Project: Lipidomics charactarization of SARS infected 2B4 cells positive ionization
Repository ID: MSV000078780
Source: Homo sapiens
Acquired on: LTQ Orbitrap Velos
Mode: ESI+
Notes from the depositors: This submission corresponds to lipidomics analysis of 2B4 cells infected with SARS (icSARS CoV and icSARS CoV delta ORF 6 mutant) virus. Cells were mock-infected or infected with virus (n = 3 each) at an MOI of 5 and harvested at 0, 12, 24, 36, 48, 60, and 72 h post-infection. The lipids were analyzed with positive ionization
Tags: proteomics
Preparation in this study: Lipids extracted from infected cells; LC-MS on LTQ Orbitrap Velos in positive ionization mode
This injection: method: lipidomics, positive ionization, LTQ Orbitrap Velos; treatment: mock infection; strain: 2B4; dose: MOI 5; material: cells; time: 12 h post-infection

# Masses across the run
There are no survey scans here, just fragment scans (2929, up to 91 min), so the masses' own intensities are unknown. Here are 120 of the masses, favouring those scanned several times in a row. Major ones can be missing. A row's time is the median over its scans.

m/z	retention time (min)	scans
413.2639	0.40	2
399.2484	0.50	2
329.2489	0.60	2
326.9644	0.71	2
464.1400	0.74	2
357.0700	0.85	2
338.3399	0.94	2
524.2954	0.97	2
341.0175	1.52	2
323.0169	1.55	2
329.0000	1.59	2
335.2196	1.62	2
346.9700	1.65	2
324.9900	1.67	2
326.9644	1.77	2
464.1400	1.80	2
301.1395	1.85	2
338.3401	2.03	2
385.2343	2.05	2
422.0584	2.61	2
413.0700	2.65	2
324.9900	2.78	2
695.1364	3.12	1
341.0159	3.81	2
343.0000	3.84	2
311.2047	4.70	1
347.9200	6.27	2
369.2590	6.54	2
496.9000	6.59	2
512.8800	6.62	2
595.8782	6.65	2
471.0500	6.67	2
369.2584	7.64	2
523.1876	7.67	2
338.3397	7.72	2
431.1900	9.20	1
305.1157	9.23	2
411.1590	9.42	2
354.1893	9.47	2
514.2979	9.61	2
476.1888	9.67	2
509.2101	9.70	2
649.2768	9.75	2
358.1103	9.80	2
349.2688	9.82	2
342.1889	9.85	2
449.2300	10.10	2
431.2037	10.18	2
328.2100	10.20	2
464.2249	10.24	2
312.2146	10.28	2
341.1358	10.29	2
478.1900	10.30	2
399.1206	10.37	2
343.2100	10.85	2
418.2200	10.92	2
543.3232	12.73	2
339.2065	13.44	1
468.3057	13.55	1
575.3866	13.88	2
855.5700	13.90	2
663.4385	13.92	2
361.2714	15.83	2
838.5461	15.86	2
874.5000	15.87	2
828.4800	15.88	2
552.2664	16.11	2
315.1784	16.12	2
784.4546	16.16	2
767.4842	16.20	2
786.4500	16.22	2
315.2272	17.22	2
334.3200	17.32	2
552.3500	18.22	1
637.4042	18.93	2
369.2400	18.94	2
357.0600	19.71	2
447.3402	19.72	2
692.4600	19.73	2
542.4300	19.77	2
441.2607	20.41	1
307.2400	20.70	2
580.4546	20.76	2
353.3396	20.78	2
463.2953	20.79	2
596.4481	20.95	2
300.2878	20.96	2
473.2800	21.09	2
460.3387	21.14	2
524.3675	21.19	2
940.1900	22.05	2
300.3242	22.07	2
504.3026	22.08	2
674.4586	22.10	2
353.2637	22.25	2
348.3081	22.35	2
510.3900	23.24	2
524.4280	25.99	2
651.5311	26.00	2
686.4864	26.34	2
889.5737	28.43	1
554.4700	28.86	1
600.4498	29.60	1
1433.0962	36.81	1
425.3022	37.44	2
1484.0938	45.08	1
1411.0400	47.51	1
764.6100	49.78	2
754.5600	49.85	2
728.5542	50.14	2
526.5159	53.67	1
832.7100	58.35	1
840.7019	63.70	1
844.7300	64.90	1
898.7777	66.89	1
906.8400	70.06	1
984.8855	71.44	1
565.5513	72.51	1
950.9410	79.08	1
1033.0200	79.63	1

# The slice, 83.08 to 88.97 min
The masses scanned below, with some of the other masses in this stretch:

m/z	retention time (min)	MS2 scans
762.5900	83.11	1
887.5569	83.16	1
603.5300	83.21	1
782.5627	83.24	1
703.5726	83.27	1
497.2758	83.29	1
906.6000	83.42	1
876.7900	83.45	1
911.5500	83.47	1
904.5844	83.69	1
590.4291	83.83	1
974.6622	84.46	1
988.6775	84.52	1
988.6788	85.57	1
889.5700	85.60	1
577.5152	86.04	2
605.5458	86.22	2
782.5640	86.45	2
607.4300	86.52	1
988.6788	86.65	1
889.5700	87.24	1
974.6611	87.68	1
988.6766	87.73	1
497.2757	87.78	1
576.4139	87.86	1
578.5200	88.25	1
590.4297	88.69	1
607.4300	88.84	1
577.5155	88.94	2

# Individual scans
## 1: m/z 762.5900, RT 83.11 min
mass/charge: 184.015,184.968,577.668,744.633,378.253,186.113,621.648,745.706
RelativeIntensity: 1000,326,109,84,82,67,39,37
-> Ion formula probably C44H81N3O5P+. This ion alone may not settle the call.

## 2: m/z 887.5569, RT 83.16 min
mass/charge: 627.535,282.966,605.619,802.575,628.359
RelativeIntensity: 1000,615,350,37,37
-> C47H84O13P+; most likely C47H83O13P as [M+H]+. No structure assigned.
Fragment ions:
627.535 C41H71O4+

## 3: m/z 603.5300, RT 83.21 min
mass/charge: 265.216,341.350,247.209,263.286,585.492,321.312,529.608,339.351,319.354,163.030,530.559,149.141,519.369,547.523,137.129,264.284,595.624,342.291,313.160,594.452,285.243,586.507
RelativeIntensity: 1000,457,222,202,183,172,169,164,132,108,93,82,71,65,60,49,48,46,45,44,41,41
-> Composition C39H71O4+; not identified further. A better scan would help confirm this.

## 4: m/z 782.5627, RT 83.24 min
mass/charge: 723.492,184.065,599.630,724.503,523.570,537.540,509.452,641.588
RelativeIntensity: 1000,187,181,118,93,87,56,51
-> Probably PC O-34:2;O, C42H82NO8P, as [M+Na]+.
Fragment ions:
641.588 C41H78NaO3+
723.492 C39H73NaO8P+ (loss of C3H9N)

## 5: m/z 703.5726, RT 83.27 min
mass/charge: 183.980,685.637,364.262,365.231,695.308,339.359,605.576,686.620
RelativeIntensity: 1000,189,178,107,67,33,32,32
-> Candidate ion formulas, none certain: C39H80N2O6P+ 0.11.

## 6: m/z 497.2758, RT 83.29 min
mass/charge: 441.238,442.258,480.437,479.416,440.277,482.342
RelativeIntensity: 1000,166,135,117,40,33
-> Composition C28H43NaO4P+; not identified further. This ion alone may not settle the call. Much of the strong signal is not assigned to this ion.

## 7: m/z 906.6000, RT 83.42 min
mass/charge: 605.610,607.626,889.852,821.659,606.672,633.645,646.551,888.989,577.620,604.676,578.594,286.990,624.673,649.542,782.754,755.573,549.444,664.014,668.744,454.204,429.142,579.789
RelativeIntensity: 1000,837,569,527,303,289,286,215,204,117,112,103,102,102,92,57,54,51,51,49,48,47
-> Ion formula probably C47H89NO13P+. This ion alone may not settle the call.
Fragment ions:
577.620 C40H81O+
604.676 C42H86N+
755.573 C40H84O10P+

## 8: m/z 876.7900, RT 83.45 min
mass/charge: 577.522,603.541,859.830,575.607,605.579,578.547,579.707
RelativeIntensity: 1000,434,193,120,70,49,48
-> Ion formula probably C55H106NO6+. A better scan would help confirm this.
Fragment ions:
575.607 C40H79O+
577.522 C37H69O4+
578.547 C37H72NO3+
605.579 C40H77O3+

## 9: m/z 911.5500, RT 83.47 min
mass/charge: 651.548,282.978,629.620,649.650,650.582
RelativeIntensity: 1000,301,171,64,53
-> Probably PI 38:3, C47H85O13P, as [M+Na]+. A better scan would help confirm this.

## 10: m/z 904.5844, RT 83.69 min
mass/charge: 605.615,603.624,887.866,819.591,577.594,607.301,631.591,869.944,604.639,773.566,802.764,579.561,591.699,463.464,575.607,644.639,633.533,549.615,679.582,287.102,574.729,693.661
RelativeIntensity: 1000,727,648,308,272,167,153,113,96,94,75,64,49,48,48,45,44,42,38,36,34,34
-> Ion formula probably C47H87NO13P+.
Fragment ions:
575.607 C40H79O+
577.594 C39H77O2+
604.639 C41H82NO+

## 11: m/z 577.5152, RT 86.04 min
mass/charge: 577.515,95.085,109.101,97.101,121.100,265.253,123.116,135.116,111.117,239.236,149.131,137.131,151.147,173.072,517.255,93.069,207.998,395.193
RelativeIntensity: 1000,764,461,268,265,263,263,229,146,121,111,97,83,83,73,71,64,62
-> Composition C37H69O4+; not identified further. A better scan would help confirm this.
Fragment ions:
93.069 C7H9+
95.085 C7H11+
97.101 C7H13+
109.101 C8H13+
111.117 C8H15+
121.100 C9H13+
123.116 C9H15+
135.116 C10H15+
137.131 C10H17+
149.131 C11H17+
151.147 C11H19+
239.236 C16H31O+
265.253 C18H33O+
577.515 precursor

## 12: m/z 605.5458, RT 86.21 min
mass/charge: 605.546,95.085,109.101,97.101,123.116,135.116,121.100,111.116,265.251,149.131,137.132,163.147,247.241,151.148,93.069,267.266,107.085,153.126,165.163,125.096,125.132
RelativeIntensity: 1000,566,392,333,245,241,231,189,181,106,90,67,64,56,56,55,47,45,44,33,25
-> C39H73O4+; most likely C39H74O5 as [M+H-H2O]+. No structure assigned.
Fragment ions:
93.069 C7H9+
95.085 C7H11+
97.101 C7H13+
107.085 C8H11+
109.101 C8H13+
111.116 C8H15+
121.100 C9H13+
123.116 C9H15+
125.096 C8H13O+
125.132 C9H17+
135.116 C10H15+
137.132 C10H17+
149.131 C11H17+
151.148 C11H19+
153.126 C10H17O+
163.147 C12H19+
165.163 C12H21+
247.241 C18H31+
265.251 C18H33O+
267.266 C18H35O+
605.546 precursor

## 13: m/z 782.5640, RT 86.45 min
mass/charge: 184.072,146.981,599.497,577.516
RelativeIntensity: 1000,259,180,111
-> Composition C42H82NNaO8P+; not identified further.
Fragment ions:
146.981 C2H5NaO4P+

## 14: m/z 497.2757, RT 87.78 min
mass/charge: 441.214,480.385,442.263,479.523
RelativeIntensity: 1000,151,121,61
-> C28H43NaO4P+; most likely C28H43O4P as [M+Na]+. No structure assigned. This ion alone may not settle the call.
Fragment ions:
441.214 C24H35NaO4P+ (loss of C4H8)

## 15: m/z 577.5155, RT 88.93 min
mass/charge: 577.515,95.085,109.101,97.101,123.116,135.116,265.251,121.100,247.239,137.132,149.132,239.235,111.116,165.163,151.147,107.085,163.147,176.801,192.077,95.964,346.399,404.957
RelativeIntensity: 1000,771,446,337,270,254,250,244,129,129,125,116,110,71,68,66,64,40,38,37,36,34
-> The ion is best explained as C37H69O4+.
Fragment ions:
95.085 C7H11+
97.101 C7H13+
107.085 C8H11+
109.101 C8H13+
111.116 C8H15+
121.100 C9H13+
123.116 C9H15+
135.116 C10H15+
137.132 C10H17+
149.132 C11H17+
151.147 C11H19+
163.147 C12H19+
165.163 C12H21+
239.235 C16H31O+
247.239 C18H31+
265.251 C18H33O+
577.515 precursor

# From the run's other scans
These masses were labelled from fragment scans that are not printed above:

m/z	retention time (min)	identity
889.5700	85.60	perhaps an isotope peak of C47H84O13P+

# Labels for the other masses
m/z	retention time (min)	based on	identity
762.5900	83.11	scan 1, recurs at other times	tentatively C44H81N3O5P+ (perhaps background, or a peak's tail)
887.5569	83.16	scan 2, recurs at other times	probably C47H83O13P [M+H]+ (perhaps background, or a peak's tail)
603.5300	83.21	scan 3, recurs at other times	probably C39H71O4+ (perhaps background, or a peak's tail)
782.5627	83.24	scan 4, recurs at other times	likely PC O-34:2;O, C42H82NO8P [M+Na]+ (perhaps background, or a peak's tail)
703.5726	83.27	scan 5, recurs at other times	no label (perhaps background, or a peak's tail)
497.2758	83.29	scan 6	probably C28H43NaO4P+ (the spectrum may be mixed)
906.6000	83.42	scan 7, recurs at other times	tentatively C47H89NO13P+ (perhaps background, or a peak's tail)
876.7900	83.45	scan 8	tentatively C55H106NO6+
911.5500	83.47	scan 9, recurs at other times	likely PI 38:3, C47H85O13P [M+Na]+ (perhaps background, or a peak's tail)
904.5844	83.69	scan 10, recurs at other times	tentatively C47H87NO13P+ (perhaps background, or a peak's tail)
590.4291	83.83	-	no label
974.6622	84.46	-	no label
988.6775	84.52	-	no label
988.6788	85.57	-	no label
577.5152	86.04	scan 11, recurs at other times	probably C37H69O4+ (perhaps background, or a peak's tail)
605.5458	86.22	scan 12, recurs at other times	probably C39H74O5 [M+H-H2O]+ (perhaps background, or a peak's tail)
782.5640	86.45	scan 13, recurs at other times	C42H82NNaO8P+ (perhaps background, or a peak's tail)
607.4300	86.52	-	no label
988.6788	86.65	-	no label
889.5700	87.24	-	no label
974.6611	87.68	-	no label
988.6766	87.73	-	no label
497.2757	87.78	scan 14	probably C28H43O4P [M+Na]+
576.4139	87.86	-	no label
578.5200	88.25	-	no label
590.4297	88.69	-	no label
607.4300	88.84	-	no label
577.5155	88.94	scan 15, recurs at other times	C37H69O4+ (perhaps background, or a peak's tail)